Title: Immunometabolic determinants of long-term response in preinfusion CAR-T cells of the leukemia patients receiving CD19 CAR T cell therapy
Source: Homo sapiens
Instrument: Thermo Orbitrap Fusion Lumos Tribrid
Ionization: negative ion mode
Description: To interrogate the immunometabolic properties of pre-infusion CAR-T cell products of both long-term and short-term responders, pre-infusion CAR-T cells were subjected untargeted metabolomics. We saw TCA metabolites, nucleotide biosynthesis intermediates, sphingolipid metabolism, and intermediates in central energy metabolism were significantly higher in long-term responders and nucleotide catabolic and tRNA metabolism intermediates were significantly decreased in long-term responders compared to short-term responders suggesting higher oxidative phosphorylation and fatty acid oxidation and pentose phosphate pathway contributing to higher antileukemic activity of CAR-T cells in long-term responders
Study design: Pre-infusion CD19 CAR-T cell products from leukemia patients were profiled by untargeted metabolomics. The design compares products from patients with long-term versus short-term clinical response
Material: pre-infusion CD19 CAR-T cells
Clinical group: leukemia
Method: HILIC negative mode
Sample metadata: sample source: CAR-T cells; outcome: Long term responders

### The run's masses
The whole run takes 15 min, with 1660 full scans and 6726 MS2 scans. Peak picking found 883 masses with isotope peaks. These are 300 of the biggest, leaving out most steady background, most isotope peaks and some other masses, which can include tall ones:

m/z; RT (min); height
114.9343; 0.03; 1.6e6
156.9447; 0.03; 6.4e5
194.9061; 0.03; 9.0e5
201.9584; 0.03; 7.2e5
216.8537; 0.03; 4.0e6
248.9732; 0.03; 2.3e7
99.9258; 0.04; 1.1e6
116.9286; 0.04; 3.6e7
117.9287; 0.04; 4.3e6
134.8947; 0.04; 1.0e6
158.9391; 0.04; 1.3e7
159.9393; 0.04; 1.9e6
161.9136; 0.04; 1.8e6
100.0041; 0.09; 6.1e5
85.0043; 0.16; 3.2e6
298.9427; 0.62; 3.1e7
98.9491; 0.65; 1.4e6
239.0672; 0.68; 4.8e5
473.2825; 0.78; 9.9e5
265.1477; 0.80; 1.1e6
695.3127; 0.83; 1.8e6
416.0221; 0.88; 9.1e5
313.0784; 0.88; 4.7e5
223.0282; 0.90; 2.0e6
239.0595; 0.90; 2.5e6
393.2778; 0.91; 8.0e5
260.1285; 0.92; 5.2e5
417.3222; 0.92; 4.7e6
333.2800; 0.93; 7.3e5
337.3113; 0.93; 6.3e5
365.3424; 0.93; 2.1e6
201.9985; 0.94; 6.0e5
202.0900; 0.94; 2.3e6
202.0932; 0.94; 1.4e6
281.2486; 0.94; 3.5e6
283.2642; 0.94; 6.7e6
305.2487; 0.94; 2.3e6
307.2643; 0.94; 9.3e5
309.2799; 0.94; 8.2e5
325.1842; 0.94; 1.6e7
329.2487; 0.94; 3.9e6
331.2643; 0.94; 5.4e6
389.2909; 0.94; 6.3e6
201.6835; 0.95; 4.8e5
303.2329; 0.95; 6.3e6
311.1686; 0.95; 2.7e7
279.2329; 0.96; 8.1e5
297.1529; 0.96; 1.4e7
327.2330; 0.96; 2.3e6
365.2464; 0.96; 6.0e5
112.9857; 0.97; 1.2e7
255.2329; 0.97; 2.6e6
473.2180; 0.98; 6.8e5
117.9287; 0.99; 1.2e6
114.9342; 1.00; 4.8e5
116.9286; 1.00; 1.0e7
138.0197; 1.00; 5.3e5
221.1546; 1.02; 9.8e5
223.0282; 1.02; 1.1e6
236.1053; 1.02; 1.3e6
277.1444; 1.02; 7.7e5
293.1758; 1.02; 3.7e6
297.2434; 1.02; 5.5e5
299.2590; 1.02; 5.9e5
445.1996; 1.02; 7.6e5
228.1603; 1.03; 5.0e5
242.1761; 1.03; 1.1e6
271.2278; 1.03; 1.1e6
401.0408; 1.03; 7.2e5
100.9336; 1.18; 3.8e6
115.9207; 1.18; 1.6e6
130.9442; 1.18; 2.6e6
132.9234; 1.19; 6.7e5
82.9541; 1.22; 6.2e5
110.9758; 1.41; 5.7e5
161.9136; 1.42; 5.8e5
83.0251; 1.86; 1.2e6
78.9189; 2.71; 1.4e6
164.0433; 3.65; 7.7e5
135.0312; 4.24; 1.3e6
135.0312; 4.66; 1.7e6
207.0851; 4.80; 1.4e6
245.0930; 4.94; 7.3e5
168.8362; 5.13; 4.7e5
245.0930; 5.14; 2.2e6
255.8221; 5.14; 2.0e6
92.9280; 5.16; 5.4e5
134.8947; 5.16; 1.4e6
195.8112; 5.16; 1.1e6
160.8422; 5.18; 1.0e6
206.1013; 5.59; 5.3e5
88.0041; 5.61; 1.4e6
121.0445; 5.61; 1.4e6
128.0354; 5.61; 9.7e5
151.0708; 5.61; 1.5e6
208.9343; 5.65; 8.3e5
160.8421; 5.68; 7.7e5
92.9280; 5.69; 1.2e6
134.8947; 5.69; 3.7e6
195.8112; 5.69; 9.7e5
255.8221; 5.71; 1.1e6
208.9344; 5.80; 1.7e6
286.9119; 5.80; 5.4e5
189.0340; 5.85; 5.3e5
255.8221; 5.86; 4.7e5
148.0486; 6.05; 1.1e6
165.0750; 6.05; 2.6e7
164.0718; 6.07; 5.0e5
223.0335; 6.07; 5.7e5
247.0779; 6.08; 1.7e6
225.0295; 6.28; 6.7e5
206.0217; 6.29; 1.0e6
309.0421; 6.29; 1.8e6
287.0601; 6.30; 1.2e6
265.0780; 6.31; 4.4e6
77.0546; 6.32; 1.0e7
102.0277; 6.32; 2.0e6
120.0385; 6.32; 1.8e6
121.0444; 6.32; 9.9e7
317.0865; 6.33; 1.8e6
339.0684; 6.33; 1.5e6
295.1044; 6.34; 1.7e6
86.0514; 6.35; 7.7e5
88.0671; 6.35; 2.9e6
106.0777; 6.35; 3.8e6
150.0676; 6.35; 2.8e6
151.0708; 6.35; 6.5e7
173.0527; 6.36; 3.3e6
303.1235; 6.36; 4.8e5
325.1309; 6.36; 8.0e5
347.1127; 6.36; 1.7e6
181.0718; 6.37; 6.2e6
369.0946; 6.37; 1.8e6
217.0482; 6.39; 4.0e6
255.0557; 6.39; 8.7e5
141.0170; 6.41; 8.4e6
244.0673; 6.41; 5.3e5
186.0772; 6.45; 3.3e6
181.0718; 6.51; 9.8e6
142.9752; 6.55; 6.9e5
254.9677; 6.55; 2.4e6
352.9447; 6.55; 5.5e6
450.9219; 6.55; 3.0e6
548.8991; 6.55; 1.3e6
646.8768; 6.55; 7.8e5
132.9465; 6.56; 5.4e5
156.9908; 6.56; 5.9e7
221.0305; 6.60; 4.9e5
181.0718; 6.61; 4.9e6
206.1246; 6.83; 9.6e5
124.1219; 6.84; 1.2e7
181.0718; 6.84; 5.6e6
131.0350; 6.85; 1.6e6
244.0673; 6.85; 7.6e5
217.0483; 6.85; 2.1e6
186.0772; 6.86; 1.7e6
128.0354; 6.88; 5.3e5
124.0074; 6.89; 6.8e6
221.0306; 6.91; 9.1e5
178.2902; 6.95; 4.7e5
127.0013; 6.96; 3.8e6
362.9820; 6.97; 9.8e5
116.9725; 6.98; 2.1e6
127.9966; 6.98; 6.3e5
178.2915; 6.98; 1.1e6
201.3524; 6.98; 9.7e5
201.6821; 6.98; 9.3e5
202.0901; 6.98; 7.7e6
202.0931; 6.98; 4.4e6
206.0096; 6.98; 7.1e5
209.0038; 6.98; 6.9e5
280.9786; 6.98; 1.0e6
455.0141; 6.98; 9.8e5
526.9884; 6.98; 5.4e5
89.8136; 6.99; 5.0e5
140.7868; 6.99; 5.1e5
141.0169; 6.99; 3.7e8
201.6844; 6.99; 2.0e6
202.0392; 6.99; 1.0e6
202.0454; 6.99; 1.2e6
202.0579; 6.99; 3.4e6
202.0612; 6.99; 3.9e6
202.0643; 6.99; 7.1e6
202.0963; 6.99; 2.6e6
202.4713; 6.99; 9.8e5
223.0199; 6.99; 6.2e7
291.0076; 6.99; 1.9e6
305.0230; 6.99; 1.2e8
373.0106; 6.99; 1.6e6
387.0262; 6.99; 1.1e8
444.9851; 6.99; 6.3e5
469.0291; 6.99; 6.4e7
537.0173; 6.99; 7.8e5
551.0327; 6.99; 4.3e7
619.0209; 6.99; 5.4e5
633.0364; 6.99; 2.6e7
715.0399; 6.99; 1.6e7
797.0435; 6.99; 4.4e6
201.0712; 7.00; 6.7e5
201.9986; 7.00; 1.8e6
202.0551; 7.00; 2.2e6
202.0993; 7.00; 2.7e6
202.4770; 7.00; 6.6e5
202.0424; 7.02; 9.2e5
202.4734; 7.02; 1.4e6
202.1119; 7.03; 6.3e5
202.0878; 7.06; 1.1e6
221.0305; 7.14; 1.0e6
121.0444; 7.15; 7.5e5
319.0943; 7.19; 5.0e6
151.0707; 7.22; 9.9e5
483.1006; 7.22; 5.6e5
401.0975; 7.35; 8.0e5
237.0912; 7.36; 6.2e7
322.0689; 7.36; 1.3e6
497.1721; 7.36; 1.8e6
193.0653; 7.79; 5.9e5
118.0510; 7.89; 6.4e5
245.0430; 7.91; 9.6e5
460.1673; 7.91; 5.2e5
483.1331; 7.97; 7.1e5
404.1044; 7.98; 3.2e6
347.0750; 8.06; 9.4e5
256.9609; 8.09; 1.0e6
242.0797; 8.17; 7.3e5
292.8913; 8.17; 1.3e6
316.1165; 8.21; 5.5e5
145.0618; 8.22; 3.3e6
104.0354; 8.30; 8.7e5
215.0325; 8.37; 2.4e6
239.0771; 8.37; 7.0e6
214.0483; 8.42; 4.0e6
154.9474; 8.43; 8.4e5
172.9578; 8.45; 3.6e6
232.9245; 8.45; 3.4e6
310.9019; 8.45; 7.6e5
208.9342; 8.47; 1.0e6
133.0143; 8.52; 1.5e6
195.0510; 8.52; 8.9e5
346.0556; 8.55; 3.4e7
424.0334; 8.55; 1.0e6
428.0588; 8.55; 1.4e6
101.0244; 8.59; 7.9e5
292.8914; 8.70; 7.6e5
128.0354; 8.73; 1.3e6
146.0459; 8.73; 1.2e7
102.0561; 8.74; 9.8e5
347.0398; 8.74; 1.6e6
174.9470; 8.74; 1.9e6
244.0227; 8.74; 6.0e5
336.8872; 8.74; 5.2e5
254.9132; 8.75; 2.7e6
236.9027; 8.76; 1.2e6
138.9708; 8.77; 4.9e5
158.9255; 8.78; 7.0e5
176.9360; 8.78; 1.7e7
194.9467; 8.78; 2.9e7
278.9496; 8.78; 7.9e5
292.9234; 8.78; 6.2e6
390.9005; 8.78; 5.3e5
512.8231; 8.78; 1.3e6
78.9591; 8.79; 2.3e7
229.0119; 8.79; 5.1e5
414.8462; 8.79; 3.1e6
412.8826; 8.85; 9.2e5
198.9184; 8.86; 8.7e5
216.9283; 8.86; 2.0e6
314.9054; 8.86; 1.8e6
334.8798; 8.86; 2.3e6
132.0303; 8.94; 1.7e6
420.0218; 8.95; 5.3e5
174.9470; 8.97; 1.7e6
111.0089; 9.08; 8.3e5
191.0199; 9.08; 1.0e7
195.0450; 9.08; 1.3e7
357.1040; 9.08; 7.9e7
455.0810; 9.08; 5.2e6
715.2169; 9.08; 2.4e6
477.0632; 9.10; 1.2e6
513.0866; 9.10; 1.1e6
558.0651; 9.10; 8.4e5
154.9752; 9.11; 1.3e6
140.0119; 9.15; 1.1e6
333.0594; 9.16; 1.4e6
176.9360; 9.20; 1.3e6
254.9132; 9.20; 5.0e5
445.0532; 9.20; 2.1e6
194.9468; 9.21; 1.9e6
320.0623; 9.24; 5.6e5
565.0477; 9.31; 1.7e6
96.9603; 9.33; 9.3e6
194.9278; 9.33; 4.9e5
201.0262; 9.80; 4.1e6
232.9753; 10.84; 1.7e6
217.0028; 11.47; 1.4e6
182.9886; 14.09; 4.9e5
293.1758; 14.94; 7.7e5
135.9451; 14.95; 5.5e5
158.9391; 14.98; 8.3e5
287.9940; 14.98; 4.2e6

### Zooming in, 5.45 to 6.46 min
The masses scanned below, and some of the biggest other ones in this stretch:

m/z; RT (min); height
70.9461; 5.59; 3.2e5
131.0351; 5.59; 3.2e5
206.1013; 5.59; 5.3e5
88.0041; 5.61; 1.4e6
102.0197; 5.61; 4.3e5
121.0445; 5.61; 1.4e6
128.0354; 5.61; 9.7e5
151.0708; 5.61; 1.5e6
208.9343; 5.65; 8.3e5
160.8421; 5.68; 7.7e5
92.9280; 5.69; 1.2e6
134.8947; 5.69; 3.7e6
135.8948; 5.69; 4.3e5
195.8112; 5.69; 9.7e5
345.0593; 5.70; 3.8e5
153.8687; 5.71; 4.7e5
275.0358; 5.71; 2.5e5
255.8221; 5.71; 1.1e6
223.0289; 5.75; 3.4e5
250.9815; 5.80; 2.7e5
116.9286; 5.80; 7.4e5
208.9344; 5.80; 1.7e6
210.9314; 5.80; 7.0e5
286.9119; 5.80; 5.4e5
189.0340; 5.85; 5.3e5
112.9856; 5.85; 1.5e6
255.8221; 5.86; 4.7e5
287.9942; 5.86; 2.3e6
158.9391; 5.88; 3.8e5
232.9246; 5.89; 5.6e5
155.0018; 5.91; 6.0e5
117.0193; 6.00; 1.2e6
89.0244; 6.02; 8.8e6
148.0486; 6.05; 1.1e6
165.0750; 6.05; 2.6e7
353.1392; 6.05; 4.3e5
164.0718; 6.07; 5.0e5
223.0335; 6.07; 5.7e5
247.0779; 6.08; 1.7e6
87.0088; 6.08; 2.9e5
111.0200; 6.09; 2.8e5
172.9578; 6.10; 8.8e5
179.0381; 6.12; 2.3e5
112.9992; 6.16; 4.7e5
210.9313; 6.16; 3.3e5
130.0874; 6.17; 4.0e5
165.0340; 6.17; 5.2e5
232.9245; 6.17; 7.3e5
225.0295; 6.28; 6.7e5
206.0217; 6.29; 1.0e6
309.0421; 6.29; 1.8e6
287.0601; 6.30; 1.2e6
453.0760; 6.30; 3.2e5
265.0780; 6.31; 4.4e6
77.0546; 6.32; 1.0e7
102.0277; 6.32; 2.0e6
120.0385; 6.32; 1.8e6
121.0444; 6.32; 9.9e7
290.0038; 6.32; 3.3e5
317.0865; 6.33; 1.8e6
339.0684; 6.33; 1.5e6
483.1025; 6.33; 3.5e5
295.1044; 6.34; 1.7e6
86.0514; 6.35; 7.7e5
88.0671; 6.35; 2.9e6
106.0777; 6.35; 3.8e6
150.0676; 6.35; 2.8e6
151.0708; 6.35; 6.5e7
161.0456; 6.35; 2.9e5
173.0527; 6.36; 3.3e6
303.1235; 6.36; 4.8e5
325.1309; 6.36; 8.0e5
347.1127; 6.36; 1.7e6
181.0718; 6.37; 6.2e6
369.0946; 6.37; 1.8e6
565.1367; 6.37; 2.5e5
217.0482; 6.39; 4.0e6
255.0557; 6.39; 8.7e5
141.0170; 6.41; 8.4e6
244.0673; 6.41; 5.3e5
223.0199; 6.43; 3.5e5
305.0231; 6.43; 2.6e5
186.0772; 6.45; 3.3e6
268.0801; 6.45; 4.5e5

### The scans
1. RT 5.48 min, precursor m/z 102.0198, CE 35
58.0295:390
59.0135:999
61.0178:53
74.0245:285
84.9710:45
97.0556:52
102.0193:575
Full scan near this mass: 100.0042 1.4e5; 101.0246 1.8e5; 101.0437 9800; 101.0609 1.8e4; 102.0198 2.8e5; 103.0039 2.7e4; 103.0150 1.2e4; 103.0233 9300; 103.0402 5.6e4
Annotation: Ion C3H4NO3-, likely [M-H]- of C3H5NO3; structure open. Confidence 0.97.
Peak formulas, by exact mass:
- 102.0193 = C3H4NO3- (precursor)
- 74.0245 = C2H4NO2- loss of CO
- 59.0135 = C2H3O2- loss of HNCO
- 58.0295 = C2H4NO- loss of CO2
Possible structures for C3H5NO3 [M-H]- (probability):
- N-formyl-N-hydroxyacetamide, CC(=O)N(O)C=O (0.15)
- N-formylglycine, O=CNCC(=O)O (0.09)
- 3-hydroxy-2-oxopropanamide, NC(=O)C(=O)CO (in silico) (0.03)
- not listed (0.73)

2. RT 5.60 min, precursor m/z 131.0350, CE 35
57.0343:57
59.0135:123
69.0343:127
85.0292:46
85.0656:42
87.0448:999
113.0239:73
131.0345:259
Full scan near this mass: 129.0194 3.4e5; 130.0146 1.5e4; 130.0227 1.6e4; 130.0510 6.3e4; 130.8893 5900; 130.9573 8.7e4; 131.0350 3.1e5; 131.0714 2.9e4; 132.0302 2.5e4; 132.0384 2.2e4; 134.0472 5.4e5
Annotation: Neutral formula C5H8O4 ([M-H]-); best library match Glutaric acid, SMILES O=C(O)CCCC(=O)O. Belongs to Carboxylic acids and derivatives.
Peak formulas, by exact mass:
- 131.0345 = C5H7O4- (precursor)
- 113.0239 = C5H5O3- loss of H2O
- 87.0448 = C4H7O2- loss of CO2
- 69.0343 = C4H5O- loss of CH2O3
- 59.0135 = C2H3O2- acetate or sugar cross-ring ion

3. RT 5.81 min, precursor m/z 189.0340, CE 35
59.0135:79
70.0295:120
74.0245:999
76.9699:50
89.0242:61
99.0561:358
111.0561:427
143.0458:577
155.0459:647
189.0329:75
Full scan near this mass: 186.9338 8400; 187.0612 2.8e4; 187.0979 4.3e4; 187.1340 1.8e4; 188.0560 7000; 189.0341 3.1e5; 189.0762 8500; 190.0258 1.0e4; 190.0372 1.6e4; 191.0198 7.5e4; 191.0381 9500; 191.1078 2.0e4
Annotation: Ion C6H9N2O3S-, likely [M-H]- of C6H10N2O3S; structure open. Confidence 0.98. Class: Carboxylic acids and derivatives.
Peak formulas, by exact mass:
- 189.0329 = C6H9N2O3S- (precursor)
- 155.0459 = C6H7N2O3- loss of H2S
- 143.0458 = C5H7N2O3- loss of CH2S
- 111.0561 = C5H7N2O- loss of CH2O2S
- 99.0561 = C4H7N2O- loss of C2H2O2S
- 89.0242 = C3H5O3- loss of C3H4N2S
- 76.9699 = CHO2S- loss of C5H8N2O
- 74.0245 = C2H4NO2- loss of C4H5NOS
- 70.0295 = C3H4NO- loss of C3H5NO2S
- 59.0135 = C2H3O2- loss of C4H6N2OS
Possible structures for C6H10N2O3S [M-H]- (probability):
- 2-[[(4R)-1,3-thiazolidine-4-carbonyl]amino]acetic acid, O=C(O)CNC(=O)C1CSCN1 (in silico) (0.23)
- not listed (0.77)

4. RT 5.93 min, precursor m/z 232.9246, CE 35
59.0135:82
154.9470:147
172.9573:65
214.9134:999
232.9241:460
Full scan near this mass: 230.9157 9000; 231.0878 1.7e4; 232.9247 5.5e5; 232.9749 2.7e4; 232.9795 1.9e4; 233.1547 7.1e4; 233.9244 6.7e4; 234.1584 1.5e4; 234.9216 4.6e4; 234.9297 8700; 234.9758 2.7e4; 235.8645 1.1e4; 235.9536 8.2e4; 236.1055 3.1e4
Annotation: Reads as inorganic or metal-containing ion. Confidence 0.80.

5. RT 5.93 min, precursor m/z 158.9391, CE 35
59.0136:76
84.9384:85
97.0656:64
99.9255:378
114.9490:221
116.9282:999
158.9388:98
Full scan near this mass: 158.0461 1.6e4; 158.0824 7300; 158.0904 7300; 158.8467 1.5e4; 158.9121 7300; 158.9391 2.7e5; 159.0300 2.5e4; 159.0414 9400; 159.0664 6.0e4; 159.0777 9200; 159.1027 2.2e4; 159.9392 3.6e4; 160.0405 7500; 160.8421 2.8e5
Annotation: Reads as inorganic or metal-containing ion. Confidence 0.80.

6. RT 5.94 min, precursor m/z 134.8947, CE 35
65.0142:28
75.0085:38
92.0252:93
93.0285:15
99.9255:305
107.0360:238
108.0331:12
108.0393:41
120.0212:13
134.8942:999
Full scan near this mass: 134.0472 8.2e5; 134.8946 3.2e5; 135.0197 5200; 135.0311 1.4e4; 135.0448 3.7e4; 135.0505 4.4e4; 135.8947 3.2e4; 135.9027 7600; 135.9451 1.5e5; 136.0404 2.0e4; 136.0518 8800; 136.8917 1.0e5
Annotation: Formula: undetermined. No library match.

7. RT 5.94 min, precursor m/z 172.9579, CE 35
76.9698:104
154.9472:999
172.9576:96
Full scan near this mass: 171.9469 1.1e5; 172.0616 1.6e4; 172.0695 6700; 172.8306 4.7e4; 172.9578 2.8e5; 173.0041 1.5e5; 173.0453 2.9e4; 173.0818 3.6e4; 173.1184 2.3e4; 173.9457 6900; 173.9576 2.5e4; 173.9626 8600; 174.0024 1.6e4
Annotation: Reads as inorganic or metal-containing ion. Confidence 0.80. The spectrum may be mixed.

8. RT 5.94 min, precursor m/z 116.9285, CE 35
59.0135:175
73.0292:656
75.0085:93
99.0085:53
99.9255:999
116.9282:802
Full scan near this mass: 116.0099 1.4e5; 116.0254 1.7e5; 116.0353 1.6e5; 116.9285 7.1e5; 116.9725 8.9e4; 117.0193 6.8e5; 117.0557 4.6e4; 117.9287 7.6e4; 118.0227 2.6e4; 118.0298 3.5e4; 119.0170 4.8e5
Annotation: Formula: undetermined. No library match. The spectrum may be mixed.

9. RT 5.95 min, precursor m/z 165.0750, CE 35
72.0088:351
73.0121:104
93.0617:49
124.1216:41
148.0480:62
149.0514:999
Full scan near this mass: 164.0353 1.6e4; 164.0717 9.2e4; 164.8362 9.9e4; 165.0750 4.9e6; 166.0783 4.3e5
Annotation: Ion formula C9H10NO2-; adduct and structure open. What was isolated is the M+1 isotope of that ion.

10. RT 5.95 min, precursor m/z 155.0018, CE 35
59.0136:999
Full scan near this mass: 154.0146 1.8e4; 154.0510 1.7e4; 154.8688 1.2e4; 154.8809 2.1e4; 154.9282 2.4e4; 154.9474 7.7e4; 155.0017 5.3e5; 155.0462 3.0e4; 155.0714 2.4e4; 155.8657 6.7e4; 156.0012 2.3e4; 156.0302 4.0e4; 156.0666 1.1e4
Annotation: Best ion formula, uncertain: C3H7O5S-. The call may need more than this one scan. Confidence 0.84.
Peak formulas, by exact mass:
- 59.0136 = C2H3O2- loss of CH4O3S
Possible structures for C3H8O5S [M-H]- (probability):
- LLQ, O=S(=O)(O)CC(O)CO (0.45)
- 2,2-dihydroxypropane-1-sulfonic acid, CC(O)(O)CS(=O)(=O)O (0.03)
- not listed (0.52)

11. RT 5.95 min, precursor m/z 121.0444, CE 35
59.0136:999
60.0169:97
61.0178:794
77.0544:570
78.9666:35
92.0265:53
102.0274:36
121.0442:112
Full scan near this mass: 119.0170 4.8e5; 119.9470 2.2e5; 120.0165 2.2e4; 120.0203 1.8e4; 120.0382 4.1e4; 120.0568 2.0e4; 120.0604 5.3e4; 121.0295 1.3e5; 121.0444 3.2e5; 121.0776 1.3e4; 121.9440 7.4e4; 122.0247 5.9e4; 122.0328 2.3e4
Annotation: Losses from the precursor: CO2 to 77.0544. Formula: undetermined. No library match.

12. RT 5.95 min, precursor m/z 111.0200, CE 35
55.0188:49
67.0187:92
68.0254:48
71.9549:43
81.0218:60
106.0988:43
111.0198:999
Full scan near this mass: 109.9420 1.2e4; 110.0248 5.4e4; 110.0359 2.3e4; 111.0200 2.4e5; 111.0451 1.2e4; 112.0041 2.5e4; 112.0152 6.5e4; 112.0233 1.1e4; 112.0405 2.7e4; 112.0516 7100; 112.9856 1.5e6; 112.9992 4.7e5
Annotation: Ion C4H3N2O2-, likely [M-H]- of C4H4N2O2; structure open.

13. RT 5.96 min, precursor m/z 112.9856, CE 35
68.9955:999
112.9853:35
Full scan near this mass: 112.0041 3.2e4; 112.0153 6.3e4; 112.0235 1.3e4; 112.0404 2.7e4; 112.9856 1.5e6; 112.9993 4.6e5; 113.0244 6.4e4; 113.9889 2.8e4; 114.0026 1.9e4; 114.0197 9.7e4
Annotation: Likely Trifluoroacetic acid, O=C(O)C(F)(F)F (C2HF3O2, [M-H]-). Confidence 0.77. Class: Carboxylic acids and derivatives. This scan alone may not settle the call.
Peak formulas, by exact mass:
- 112.9853 = C2F3O2- (precursor)
- 68.9955 = CF3- loss of CO2
Possible structures for C2HF3O2 [M-H]- (probability):
- Trifluoroacetic acid, O=C(O)C(F)(F)F (0.77)
- not listed (0.23)

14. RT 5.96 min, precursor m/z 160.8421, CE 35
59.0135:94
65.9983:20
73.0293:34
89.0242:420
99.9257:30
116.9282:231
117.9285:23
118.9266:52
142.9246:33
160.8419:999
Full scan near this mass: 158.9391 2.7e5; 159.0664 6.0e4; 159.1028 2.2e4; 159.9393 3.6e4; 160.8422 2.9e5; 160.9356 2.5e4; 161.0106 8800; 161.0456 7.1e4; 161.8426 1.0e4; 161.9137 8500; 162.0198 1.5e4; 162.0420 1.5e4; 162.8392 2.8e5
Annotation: Formula: undetermined. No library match.

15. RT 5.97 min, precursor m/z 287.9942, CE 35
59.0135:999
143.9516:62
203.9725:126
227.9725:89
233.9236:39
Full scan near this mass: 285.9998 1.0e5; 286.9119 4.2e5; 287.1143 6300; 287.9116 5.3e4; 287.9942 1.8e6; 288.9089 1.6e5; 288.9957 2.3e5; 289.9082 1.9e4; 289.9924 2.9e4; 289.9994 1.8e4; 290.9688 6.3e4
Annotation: Ranked ion formulas (unconfirmed): C8H8N3O5P2-, score 0.69. Top candidate: [M-H]- of C8H9N3O5P2. Assuming C8H8N3O5P2-: peaks explained: 227.9725 C6H4N3O3P2-, 203.9725 C4H4N3O3P2-, 59.0135 C2H3O2-. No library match.

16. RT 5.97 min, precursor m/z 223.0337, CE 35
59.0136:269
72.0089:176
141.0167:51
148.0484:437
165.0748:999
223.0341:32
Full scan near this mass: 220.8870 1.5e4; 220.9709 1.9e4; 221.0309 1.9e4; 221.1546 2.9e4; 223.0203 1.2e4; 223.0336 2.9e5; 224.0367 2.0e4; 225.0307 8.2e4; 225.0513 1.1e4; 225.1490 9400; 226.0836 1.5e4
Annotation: Ion formula C7H6F3N2O3-; adduct and structure open. This ion alone may not settle the call. Some main peaks are unassigned, so the spectrum may be mixed.

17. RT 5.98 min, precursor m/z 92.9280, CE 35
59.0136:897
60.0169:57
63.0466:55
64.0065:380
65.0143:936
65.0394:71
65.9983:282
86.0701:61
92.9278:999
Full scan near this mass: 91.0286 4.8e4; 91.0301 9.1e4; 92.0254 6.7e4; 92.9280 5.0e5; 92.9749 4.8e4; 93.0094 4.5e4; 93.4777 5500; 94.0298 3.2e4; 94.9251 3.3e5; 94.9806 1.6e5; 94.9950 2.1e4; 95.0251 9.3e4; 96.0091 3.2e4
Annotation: Formula: undetermined. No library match.

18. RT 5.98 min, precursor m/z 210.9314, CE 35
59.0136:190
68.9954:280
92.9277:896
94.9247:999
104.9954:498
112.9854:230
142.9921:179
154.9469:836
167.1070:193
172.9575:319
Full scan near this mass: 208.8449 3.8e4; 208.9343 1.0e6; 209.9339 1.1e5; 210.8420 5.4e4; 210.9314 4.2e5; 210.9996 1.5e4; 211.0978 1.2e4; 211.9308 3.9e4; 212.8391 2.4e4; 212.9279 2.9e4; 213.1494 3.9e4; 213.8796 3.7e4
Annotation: Reads as inorganic or metal-containing ion. Confidence 0.80.

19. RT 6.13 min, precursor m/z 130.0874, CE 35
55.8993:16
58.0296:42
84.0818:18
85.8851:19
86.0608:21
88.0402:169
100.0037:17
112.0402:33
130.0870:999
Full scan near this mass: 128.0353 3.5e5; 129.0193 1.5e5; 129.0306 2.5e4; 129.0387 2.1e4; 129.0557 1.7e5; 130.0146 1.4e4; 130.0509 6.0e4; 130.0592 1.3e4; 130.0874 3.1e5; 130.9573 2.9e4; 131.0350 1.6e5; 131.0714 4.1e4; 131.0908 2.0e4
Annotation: Ion formula C6H12NO2-; adduct and structure open. Confidence 1.00. Class: Carboxylic acids and derivatives.
Peak formulas, by exact mass:
- 130.0870 = C6H12NO2- (precursor)
- 88.0402 = C3H6NO2- loss of C3H6
- 86.0608 = C4H8NO- loss of C2H4O
- 84.0818 = C5H10N- loss of CH2O2
- 58.0296 = C2H4NO- loss of C4H8O

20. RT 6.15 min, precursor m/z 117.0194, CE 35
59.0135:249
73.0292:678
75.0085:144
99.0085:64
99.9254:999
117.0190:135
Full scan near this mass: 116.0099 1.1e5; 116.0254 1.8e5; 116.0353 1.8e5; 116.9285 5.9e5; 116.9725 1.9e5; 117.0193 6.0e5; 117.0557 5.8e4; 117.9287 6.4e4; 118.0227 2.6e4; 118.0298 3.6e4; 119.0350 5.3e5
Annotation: Tentatively Succinic acid, O=C(O)CCC(=O)O (C4H6O4, [M-H]-). Confidence 0.63. The spectrum may be mixed.
Peak formulas, by exact mass:
- 117.0190 = C4H5O4- (precursor)
- 99.0085 = C4H3O3- loss of H2O
- 75.0085 = C2H3O3- loss of C2H2O
- 73.0292 = C3H5O2- loss of CO2
- 59.0135 = C2H3O2- loss of C2H2O2
Possible structures for C4H6O4 [M-H]- (probability):
- Succinic acid, O=C(O)CCC(=O)O (0.63)
- not listed (0.37)

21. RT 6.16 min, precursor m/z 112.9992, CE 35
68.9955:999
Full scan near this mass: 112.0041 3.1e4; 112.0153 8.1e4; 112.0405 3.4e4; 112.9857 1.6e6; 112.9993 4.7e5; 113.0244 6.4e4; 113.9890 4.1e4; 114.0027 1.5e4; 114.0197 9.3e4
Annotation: Best ion formula, uncertain: C3HN2O3-. This scan alone may not settle the call. Some main peaks are unassigned, so the spectrum may be mixed. The spectrum may be mixed.

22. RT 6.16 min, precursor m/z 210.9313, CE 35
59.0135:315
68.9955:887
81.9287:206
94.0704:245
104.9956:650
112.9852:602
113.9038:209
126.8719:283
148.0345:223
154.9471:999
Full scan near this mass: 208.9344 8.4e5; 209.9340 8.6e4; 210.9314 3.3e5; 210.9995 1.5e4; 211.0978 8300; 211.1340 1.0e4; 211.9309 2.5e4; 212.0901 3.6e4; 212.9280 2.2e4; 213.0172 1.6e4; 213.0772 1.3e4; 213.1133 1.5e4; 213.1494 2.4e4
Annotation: Reads as inorganic or metal-containing ion. This scan alone may not settle the call. Confidence 0.78.

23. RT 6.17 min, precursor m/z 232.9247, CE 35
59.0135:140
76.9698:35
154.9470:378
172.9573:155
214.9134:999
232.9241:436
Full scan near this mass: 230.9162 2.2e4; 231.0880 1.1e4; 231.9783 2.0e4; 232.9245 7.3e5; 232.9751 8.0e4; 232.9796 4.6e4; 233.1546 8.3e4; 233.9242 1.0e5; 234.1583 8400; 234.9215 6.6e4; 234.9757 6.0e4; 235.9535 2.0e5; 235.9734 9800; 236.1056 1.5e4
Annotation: Reads as inorganic or metal-containing ion. Confidence 0.80.

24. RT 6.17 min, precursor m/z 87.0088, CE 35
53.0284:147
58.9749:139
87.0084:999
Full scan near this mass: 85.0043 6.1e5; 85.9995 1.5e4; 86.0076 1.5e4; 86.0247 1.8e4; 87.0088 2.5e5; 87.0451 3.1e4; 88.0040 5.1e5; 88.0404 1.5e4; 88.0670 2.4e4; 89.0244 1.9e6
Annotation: Ion formula C3H3O3-; adduct and structure open. This scan alone may not settle the call.

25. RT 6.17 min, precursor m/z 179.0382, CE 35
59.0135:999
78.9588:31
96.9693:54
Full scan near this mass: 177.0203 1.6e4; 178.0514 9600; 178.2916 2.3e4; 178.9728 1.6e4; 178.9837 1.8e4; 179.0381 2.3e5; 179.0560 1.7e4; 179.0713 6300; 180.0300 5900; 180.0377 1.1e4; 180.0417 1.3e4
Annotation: Best ion formula, uncertain: C6H11O4S-. Confidence 0.54.
Peak formulas, by exact mass:
- 59.0135 = C2H3O2- loss of C4H8O2S

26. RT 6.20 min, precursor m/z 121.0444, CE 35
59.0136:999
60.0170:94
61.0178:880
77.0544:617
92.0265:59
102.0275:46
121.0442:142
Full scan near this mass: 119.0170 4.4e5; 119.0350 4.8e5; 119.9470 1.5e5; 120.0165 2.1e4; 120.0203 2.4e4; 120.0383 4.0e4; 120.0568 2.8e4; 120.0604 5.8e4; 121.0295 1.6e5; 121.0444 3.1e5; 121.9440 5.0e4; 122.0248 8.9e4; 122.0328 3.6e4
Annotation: Losses from the precursor: CO2 to 77.0544. Formula: undetermined. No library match.

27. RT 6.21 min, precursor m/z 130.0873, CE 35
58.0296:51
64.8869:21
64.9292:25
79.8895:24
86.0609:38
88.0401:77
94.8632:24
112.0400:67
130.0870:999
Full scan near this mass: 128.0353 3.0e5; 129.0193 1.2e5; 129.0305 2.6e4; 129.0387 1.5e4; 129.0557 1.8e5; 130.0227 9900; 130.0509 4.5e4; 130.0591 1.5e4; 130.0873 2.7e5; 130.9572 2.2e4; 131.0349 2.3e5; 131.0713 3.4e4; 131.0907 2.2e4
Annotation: Ion formula C6H12NO2-; adduct and structure open. This scan alone may not settle the call. Confidence 0.95.
Peak formulas, by exact mass:
- 130.0870 = C6H12NO2- (precursor)
- 88.0401 = C3H6NO2- loss of C3H6
- 86.0609 = C4H8NO- loss of C2H4O
- 58.0296 = C2H4NO- loss of C4H8O

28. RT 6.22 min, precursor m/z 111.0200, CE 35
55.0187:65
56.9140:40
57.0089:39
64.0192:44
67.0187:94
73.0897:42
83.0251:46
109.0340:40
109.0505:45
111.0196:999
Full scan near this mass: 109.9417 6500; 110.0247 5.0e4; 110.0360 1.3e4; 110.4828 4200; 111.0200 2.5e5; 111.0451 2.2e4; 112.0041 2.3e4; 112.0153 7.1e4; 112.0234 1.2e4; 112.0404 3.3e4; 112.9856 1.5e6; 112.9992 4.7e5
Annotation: Ion C4H3N2O2-, likely [M-H]- of C4H4N2O2; structure open.

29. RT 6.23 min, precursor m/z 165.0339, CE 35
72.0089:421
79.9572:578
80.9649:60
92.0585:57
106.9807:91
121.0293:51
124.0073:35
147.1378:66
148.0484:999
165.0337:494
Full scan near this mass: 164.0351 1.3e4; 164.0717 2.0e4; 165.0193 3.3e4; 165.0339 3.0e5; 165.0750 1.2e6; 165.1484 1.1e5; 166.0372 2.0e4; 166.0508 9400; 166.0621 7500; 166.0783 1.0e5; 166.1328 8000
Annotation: Ion C4H9N2O3S-, likely [M-H]- of C4H10N2O3S; structure open. The spectrum may be mixed.

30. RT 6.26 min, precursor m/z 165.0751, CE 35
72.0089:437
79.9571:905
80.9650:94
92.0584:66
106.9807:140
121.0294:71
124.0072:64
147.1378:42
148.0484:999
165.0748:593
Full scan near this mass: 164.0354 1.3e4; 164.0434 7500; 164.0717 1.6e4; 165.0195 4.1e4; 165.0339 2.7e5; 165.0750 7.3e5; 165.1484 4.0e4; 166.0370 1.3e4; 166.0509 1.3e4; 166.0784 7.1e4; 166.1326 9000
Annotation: Losses from the precursor: NH3 to 148.0484. Formula: undetermined. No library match.

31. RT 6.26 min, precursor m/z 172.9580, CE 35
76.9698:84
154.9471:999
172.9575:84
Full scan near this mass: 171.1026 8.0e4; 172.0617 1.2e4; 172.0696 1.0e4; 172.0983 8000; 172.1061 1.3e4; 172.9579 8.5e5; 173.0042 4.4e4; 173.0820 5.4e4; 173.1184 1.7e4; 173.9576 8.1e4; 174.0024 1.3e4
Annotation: Reads as inorganic or metal-containing ion. Confidence 0.80.

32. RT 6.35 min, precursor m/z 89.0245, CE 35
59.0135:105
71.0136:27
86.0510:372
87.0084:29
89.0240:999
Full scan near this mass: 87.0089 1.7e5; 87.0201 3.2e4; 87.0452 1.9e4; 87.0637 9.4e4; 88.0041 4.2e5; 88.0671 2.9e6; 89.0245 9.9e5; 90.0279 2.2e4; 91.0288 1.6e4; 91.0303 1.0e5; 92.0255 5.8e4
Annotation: Ion formula C3H5O3-; adduct and structure open. Possibly formed in the source.

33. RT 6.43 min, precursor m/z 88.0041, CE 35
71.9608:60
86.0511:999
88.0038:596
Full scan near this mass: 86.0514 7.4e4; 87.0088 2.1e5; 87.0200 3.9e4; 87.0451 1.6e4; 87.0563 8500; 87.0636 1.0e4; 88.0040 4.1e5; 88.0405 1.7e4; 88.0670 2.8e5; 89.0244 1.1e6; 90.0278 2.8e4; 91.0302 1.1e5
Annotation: Best ion formula, uncertain: C2H2NO3-.

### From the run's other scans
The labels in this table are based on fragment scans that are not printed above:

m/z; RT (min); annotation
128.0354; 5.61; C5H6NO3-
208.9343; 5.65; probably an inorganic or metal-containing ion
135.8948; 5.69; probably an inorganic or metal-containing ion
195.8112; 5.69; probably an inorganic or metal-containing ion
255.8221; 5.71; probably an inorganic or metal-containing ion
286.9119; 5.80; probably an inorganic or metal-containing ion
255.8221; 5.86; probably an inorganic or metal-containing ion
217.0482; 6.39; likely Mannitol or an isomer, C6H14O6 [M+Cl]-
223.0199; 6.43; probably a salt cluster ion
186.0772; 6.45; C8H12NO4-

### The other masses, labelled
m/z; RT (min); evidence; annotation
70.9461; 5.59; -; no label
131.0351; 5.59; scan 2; putatively Glutaric acid, C5H8O4 [M-H]-
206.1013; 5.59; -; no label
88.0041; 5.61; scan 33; tentatively C2H2NO3-
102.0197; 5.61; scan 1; probably C3H5NO3 [M-H]-
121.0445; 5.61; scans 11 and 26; no label
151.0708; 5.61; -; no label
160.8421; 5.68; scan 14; no label
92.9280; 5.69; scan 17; no label
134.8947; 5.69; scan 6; no label
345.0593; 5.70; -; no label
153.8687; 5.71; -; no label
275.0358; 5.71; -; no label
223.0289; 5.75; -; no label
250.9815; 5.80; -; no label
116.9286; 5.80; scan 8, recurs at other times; no label (perhaps background, or a peak's tail)
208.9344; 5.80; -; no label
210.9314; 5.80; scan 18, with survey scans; probably an isotope peak of 208.9344
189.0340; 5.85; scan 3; probably C6H10N2O3S [M-H]-
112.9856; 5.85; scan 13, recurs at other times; likely Trifluoroacetic acid, C2HF3O2 [M-H]-, usually a lab contaminant (perhaps background, or a peak's tail)
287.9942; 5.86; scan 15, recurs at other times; no label (perhaps background, or a peak's tail)
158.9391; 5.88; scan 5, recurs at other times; probably an inorganic or metal-containing ion (perhaps background, or a peak's tail)
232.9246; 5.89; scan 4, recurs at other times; probably an inorganic or metal-containing ion (perhaps background, or a peak's tail)
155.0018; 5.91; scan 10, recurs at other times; tentatively C3H7O5S- (perhaps background, or a peak's tail)
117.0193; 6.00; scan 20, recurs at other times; tentatively Succinic acid, C4H6O4 [M-H]- (the spectrum may be mixed) (perhaps background, or a peak's tail)
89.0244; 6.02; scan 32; probably C3H5O3-
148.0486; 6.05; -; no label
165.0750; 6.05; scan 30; no label
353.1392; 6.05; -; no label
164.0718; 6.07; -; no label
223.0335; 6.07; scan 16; probably C7H6F3N2O3- (the spectrum may be mixed)
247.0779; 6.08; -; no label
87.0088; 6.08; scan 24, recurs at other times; probably C3H3O3- (perhaps background, or a peak's tail)
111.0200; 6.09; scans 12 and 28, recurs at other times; probably C4H4N2O2 [M-H]- (perhaps background, or a peak's tail)
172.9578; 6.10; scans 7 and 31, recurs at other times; probably an inorganic or metal-containing ion (perhaps background, or a peak's tail)
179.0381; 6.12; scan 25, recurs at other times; tentatively C6H11O4S- (perhaps background, or a peak's tail)
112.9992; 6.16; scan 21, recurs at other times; tentatively C3HN2O3- (the spectrum may be mixed) (perhaps background, or a peak's tail)
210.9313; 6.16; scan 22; probably an inorganic or metal-containing ion
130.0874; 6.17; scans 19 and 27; C6H12NO2-
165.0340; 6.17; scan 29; probably C4H10N2O3S [M-H]- (the spectrum may be mixed)
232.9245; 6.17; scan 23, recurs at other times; probably an inorganic or metal-containing ion (perhaps background, or a peak's tail)
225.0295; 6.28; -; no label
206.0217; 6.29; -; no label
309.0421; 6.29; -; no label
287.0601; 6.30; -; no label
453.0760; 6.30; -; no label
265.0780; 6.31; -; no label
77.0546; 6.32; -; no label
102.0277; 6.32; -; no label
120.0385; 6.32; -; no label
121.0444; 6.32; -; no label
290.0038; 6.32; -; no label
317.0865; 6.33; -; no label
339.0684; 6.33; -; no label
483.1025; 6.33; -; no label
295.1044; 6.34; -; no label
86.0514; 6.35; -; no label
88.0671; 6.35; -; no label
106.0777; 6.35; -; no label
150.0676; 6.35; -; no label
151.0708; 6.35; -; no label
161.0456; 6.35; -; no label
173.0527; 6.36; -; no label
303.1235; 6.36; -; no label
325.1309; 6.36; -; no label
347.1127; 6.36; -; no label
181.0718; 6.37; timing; probably [M-H]- of the molecule that gives 217.0482 (likely Mannitol or an isomer)
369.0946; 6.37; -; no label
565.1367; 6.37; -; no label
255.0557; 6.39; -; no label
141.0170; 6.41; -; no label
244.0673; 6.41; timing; probably [M+NO3]- of the molecule that gives 217.0482 (likely Mannitol or an isomer)
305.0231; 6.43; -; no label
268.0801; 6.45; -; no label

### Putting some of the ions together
- At 6.39 min, 3 masses probably come from one molecule, likely Mannitol or an isomer (C6H14O6): 217.0482 [M+Cl]-, 181.0718 [M-H]- and 244.0673 [M+NO3]-.